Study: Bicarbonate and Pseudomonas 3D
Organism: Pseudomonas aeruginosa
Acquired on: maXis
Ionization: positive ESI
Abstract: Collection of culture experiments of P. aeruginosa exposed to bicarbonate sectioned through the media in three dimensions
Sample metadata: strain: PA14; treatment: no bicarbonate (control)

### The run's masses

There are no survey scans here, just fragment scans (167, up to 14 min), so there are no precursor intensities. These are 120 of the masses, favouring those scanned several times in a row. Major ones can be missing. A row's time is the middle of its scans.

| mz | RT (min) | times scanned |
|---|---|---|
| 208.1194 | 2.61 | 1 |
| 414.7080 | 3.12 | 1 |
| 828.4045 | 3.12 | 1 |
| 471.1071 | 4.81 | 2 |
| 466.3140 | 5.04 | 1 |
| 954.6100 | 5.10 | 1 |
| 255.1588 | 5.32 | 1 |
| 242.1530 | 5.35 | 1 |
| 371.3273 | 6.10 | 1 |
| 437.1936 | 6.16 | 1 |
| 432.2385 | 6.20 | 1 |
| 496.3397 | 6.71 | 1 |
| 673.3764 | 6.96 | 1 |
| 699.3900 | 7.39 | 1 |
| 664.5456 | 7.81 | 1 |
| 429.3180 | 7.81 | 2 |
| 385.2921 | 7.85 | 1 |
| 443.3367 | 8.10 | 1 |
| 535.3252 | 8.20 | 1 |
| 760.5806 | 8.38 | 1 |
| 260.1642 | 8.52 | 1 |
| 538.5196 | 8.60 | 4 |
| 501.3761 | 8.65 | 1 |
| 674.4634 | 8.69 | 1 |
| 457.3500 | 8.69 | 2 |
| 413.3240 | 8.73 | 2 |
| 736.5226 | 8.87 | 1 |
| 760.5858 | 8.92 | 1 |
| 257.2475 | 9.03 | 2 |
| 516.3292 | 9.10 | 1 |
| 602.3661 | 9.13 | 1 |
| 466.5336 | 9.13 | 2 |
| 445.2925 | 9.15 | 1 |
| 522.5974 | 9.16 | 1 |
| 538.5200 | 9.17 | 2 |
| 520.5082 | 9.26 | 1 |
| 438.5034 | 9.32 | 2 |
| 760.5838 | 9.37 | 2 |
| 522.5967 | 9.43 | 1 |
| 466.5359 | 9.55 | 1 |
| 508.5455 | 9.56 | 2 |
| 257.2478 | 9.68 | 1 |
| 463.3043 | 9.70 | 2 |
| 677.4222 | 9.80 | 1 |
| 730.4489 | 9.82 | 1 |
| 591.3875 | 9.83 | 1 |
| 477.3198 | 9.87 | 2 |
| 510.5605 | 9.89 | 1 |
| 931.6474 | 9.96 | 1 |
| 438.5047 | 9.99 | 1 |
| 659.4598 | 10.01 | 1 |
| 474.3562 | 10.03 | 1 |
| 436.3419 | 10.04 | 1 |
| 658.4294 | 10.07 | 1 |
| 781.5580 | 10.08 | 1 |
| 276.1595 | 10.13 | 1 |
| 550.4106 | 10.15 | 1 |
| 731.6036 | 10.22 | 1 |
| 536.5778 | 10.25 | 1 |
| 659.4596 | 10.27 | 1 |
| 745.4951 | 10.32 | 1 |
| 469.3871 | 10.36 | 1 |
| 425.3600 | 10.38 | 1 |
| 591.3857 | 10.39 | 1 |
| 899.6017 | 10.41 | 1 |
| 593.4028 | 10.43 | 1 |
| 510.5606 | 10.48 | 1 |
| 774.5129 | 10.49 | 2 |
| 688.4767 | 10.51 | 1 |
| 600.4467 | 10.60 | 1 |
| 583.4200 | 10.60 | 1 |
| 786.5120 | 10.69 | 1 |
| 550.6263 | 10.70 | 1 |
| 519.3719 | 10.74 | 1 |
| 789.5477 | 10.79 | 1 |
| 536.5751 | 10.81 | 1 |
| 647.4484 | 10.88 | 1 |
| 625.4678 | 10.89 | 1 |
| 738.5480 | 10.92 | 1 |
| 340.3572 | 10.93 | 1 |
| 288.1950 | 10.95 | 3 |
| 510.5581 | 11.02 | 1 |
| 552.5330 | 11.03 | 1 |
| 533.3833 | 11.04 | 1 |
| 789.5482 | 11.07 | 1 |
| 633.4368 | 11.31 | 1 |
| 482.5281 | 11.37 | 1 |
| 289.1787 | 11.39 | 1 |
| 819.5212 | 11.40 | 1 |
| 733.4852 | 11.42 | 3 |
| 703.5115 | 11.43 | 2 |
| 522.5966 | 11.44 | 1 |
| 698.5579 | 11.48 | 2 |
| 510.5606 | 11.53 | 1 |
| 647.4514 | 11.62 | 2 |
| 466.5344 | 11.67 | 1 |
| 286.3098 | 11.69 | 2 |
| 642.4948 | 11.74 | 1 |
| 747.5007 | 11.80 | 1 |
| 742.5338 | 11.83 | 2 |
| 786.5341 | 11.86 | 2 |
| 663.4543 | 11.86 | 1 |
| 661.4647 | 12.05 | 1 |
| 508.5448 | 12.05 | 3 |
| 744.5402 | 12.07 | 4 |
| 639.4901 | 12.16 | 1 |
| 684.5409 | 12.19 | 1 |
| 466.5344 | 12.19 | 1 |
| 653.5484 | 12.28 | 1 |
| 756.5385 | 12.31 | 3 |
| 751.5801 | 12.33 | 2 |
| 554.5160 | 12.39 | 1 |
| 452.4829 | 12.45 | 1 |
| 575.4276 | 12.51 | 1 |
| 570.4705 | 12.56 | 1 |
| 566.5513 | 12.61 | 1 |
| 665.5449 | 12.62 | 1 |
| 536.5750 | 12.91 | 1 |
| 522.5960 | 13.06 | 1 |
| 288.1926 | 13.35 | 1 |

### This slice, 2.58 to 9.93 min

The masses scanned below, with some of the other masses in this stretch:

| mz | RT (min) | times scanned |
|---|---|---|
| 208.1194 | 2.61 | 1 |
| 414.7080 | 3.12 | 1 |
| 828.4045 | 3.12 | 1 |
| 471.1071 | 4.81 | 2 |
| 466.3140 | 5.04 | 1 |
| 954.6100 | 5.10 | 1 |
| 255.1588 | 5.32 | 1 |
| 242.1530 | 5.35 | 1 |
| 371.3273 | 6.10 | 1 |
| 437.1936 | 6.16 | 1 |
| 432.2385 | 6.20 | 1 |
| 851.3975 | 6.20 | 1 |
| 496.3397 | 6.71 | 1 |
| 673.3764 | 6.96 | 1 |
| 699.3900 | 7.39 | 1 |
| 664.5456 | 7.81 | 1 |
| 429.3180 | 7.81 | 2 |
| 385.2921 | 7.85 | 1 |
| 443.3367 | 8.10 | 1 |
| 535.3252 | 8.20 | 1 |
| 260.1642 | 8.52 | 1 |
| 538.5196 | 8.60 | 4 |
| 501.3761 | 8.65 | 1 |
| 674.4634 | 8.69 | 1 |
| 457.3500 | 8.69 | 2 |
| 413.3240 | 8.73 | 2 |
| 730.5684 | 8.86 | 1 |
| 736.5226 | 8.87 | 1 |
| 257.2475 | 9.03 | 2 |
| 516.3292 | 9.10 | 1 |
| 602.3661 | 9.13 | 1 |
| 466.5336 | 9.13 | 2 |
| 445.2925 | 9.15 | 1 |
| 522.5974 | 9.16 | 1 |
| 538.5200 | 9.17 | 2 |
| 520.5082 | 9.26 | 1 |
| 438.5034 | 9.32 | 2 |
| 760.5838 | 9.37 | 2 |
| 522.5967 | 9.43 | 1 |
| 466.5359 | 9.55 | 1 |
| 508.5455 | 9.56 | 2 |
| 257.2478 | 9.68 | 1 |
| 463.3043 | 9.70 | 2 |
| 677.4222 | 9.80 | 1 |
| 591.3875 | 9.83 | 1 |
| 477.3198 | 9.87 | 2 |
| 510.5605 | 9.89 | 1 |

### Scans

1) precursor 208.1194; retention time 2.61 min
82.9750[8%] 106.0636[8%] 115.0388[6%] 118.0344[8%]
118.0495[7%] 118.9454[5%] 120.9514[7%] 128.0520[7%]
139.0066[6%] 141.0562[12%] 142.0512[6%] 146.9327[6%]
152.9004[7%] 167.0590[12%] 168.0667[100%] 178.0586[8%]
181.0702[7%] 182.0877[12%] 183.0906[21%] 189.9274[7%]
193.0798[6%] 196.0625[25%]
By mass alone: 118.0495 C4H8NO3+.

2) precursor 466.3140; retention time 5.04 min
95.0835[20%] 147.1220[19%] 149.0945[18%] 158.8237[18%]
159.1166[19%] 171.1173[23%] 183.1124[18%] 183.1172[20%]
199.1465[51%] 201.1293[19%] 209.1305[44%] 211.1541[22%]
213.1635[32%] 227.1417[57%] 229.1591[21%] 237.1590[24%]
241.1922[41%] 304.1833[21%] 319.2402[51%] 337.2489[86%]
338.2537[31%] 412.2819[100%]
[M+H]+ of C26H43NO6; probably glycocholic acid, CC(CCC(=O)NCC(=O)O)C1CCC2C3C(O)CC4CC(O)CCC4(C)C3CC(O)C12C or a near isomer. Likely class: Steroids and steroid derivatives.
Peaks: 159.1166 C12H15+; 171.1173 C13H15+; 183.1172 C14H15+; 199.1465 C15H19+; 209.1305 C16H17+; 213.1635 C16H21+; 227.1417 C16H19O+; 229.1591 C16H21O+; 319.2402 C24H31+; 412.2819 C26H38NO3+

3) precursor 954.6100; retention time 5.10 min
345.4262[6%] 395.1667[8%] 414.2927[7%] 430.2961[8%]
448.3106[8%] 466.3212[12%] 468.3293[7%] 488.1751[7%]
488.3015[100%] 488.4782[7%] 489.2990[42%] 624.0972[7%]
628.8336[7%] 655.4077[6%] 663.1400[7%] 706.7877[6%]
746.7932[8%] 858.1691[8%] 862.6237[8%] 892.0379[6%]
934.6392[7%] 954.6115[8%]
Composition C52H86N2NaO12+; not identified further. What was isolated is the M+1 isotope of that ion.

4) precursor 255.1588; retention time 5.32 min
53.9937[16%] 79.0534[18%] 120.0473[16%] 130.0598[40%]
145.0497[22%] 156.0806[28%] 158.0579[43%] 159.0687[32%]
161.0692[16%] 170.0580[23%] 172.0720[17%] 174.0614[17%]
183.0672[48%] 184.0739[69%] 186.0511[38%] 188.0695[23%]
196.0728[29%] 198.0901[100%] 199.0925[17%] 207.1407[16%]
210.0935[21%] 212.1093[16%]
By mass alone: 156.0806 C11H10N+.

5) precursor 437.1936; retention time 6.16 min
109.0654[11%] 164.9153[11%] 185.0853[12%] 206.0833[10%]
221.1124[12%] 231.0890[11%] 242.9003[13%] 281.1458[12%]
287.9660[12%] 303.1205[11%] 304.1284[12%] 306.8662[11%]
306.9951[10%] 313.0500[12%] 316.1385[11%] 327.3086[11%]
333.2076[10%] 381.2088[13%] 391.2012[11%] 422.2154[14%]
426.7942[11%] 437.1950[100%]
Best ion formula, uncertain: C24H30NaO6+. A better scan would help confirm this. Some main peaks are unassigned, so the spectrum may be mixed.

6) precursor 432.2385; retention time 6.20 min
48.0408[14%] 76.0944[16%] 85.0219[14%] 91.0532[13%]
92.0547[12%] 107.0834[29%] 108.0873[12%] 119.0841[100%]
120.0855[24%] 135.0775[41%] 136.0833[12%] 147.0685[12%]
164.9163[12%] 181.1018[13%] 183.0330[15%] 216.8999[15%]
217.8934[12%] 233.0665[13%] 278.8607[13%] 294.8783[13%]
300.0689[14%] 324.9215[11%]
Best ion formula, uncertain: C24H34NO6+. A better scan would help confirm this. Some main peaks are unassigned, so the spectrum may be mixed.

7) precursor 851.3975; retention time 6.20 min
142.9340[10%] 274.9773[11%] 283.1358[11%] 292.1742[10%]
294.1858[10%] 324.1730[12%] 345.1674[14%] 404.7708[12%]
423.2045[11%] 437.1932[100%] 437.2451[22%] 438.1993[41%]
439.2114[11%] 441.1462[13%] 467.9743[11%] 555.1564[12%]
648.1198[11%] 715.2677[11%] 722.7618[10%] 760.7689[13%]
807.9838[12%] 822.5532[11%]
Best ion formula, uncertain: C48H60NaO12+. A better scan would help confirm this.
Peaks: 324.1730 C21H24O3+•; 715.2677 C38H44NaO12+

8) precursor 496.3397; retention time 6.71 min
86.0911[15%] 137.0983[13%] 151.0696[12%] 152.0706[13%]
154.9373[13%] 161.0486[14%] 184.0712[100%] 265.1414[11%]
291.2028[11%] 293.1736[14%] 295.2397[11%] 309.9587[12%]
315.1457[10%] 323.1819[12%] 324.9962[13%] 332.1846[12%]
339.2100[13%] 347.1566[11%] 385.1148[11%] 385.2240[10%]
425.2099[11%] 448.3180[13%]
Best ion formula, uncertain: C24H51NO7P+.

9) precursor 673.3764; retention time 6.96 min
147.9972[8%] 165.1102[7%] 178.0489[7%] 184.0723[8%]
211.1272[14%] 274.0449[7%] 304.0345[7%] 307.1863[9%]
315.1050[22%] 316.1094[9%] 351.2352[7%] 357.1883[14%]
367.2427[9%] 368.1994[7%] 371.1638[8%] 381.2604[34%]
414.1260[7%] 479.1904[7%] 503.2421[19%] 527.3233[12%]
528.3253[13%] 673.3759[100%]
Best ion formula, uncertain: C32H58NaO13+.
Peaks: 307.1863 C16H28NaO4+; 351.2352 C17H35O7+; 368.1994 C23H28O4+•; 503.2421 C22H40NaO11+; 527.3233 C28H47O9+; 673.3759 C32H58NaO13+ precursor
Possible structures for C32H58O13 [M+Na]+ (probability): Rha-Rha-C10-C10, CCCCCCCC(CC(=O)O)OC(=O)CC(CCCCCCC)OC1OC(C)C(O)C(O)C1OC1OC(C)C(O)C(O)C1O, p=0.38; CCCCCC(C)C(CC(=O)O)OC(=O)CC(OC1OC(C)C(O)C(O)C1OC1OC(C)C(O)C(O)C1O)C(C)CCCCC, p=0.08; CCCCCCCC(CC(=O)O)OC(=O)CC(CCCCCCC)OC1OC(C)C(O)C(OC2OC(C)C(O)C(O)C2O)C1O, p=0.08; other, p=0.46

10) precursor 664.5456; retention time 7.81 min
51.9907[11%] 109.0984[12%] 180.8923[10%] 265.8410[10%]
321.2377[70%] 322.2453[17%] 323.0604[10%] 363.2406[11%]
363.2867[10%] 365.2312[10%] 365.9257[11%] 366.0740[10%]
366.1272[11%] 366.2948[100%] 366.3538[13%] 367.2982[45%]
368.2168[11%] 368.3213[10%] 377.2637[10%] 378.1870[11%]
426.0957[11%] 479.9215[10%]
Best ion formula, uncertain: C40H74NO6+. A better scan would help confirm this. Some main peaks are unassigned, so the spectrum may be mixed.

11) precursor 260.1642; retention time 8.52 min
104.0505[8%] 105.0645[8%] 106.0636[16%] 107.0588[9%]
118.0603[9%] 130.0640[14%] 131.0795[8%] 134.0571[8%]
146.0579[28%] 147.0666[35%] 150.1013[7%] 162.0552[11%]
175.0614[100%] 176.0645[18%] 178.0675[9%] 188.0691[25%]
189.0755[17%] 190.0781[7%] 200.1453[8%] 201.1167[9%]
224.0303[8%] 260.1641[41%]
Tentatively 2-heptyl-3-hydroxy-4(1H)-Quinolone, CCCCCCCc1nc2ccccc2c(O)c1O (C16H21NO2, [M+H]+). Likely class: Quinolines and derivatives.
Peaks: 104.0505 C7H6N+; 130.0640 C9H8N+; 147.0666 C9H9NO+•; 162.0552 C9H8NO2+; 175.0614 C10H9NO2+•; 188.0691 C11H10NO2+; 260.1641 C16H22NO2+ precursor
Possible structures for C16H21NO2 [M+H]+ (probability): 2-heptyl-3-hydroxy-4(1H)-Quinolone, CCCCCCCc1nc2ccccc2c(O)c1O, p=0.52; other, p=0.48

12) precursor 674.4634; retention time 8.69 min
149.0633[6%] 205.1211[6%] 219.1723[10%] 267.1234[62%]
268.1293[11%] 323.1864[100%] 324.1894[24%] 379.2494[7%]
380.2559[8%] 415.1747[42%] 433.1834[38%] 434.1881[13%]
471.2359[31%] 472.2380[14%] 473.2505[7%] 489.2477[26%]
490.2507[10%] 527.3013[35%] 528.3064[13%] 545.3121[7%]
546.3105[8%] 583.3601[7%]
Likely CC(C)(C)c1cc(CCC(=O)OCC(CO)(CO)COC(=O)CCc2cc(C(C)(C)C)c(O)c(C(C)(C)C)c2)cc(C(C)(C)C)c1O (C39H60O8, [M+NH4]+).
Peaks: 205.1211 C13H17O2+; 219.1723 C15H23O+ from *Cc1cc(C(C)(C)C)c(O)c(C(C)(C)C)c1; 267.1234 C14H19O5+; 323.1864 C18H27O5+; 380.2559 C25H34NO2+; 433.1834 C23H29O8+; 473.2505 C27H37O7+; 489.2477 C27H37O8+; 545.3121 C31H45O8+
Possible structures for C39H60O8 [M+NH4]+ (probability): CC(C)(C)c1cc(CCC(=O)OCC(CO)(CO)COC(=O)CCc2cc(C(C)(C)C)c(O)c(C(C)(C)C)c2)cc(C(C)(C)C)c1O, p=0.76; other, p=0.24

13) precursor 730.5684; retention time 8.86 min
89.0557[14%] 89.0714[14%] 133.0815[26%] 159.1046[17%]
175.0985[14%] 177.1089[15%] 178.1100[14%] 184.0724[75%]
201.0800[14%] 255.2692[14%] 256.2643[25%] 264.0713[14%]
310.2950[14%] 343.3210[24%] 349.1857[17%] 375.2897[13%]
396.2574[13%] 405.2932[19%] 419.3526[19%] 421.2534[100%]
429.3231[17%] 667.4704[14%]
By mass alone: 89.0714 C3H9N2O+.

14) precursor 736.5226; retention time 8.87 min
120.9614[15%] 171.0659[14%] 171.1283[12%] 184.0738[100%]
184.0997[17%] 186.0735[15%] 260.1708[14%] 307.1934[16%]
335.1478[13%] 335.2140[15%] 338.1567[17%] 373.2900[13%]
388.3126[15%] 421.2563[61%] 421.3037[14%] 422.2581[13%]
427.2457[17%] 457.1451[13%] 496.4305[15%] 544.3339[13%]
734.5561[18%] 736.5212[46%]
Best ion formula, uncertain: C42H75NO7P+. A better scan would help confirm this.
Peaks: 171.0659 C8H11O4+; 184.0738 C5H15NO4P+; 307.1934 C21H25NO+•; 373.2900 C28H37+; 427.2457 C22H38NO5P+•; 736.5212 C42H75NO7P+ precursor

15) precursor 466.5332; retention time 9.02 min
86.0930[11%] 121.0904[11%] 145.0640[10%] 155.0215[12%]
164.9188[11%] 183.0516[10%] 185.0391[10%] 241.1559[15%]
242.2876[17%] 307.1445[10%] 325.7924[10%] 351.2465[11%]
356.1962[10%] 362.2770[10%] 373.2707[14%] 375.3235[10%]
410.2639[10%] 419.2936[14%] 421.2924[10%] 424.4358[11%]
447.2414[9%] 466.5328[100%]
Best ion formula, uncertain: C32H68N+. A better scan would help confirm this. Some main peaks are unassigned, so the spectrum may be mixed.

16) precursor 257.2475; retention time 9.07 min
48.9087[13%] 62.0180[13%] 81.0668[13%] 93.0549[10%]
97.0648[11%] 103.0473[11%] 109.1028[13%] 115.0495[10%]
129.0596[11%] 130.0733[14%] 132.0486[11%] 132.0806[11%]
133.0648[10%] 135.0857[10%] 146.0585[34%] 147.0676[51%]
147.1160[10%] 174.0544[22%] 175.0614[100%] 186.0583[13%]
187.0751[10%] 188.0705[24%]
No annotation.

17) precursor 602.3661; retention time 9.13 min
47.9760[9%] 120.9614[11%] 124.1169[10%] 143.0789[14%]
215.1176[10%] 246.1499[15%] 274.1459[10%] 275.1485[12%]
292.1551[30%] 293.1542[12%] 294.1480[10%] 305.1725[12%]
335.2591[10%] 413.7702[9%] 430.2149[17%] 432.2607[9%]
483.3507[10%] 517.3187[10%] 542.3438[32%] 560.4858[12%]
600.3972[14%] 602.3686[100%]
Precursor loses C2H4O2 to 542.3438.

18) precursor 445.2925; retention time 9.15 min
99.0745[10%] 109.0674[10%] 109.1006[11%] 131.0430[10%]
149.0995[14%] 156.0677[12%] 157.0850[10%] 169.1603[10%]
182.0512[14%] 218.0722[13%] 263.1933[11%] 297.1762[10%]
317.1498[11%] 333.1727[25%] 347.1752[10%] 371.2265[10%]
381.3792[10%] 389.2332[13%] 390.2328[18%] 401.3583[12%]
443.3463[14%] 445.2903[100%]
Best ion formula, uncertain: C27H41O5+. The call may need more than this one scan.

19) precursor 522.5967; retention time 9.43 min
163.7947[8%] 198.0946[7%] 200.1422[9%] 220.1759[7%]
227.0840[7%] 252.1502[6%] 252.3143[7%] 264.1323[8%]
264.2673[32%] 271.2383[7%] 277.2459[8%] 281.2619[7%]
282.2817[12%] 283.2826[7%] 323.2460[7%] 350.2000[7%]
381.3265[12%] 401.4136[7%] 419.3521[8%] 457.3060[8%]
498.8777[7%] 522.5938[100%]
Best ion formula, uncertain: C36H76N+.

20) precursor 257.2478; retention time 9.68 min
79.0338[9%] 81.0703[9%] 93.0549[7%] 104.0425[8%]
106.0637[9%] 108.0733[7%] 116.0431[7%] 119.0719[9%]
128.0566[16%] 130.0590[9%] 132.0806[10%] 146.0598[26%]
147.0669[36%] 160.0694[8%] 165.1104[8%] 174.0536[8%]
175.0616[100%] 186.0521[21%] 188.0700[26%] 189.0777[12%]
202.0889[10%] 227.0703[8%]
No confident match or formula.

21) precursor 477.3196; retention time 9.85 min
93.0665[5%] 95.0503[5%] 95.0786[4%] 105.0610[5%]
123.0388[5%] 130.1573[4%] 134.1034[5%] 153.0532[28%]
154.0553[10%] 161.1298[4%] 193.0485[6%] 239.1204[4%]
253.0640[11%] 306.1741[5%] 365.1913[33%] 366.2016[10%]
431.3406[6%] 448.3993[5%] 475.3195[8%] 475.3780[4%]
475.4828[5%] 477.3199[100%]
Best ion formula, uncertain: C26H46NaO6+. A better scan would help confirm this.

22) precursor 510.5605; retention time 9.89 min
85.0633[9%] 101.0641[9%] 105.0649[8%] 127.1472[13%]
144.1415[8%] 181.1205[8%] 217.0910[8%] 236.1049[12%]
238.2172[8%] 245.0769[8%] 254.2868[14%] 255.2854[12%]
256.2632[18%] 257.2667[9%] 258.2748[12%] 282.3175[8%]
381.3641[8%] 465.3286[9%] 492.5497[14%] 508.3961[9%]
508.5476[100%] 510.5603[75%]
Best ion formula, uncertain: C34H72NO+.

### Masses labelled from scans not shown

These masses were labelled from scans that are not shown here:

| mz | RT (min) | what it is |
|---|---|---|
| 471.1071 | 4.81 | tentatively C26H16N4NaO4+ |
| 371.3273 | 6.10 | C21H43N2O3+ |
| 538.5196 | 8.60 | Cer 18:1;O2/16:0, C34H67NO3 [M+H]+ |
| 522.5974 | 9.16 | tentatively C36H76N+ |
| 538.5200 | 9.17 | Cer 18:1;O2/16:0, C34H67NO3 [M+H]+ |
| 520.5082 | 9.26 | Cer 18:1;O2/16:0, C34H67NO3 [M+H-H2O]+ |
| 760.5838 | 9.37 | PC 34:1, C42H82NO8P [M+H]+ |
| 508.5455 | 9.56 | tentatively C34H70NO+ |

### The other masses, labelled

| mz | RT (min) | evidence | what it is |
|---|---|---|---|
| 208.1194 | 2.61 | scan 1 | not assigned |
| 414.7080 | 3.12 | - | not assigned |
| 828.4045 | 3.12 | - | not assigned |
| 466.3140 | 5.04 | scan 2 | likely glycocholic acid or an isomer, C26H43NO6 [M+H]+ |
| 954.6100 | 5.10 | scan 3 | perhaps an isotope peak of C52H86N2NaO12+ |
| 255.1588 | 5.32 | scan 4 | not assigned |
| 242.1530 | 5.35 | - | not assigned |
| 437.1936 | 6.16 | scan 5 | tentatively C24H30NaO6+ (the spectrum may be mixed) |
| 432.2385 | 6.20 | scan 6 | tentatively C24H34NO6+ (the spectrum may be mixed) |
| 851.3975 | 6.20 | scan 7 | tentatively C48H60NaO12+ |
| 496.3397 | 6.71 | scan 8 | tentatively C24H51NO7P+ |
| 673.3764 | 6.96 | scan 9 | tentatively C32H58NaO13+ |
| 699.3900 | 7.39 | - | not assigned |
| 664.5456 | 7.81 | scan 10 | tentatively C40H74NO6+ (the spectrum may be mixed) |
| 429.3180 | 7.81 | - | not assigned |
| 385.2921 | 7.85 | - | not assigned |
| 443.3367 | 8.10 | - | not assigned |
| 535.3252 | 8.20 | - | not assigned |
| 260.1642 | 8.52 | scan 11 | tentatively 2-heptyl-3-hydroxy-4(1H)-Quinolone, C16H21NO2 [M+H]+ |
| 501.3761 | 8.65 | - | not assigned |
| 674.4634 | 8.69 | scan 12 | likely CC(C)(C)c1cc(CCC(=O)OCC(CO)(CO)COC(=O)CCc2cc(C(C)(C)C)c(O)c(C(C)(C)C)c2)cc(C(C)(C)C)c1O, C39H60O8 [M+NH4]+, usually a lab contaminant |
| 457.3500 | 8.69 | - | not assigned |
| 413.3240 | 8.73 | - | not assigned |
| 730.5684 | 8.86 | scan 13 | not assigned |
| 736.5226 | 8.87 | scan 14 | tentatively C42H75NO7P+ |
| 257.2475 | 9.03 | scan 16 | not assigned |
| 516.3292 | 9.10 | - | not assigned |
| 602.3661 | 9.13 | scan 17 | not assigned |
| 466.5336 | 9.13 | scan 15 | tentatively C32H68N+ (the spectrum may be mixed) |
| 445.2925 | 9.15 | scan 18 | tentatively C27H41O5+ |
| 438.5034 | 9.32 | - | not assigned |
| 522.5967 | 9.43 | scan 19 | tentatively C36H76N+ |
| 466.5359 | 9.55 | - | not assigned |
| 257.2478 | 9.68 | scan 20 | not assigned |
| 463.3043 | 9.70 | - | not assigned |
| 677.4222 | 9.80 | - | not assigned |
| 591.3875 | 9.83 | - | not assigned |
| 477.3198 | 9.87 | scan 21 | tentatively C26H46NaO6+ |
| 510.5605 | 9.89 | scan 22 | tentatively C34H72NO+ |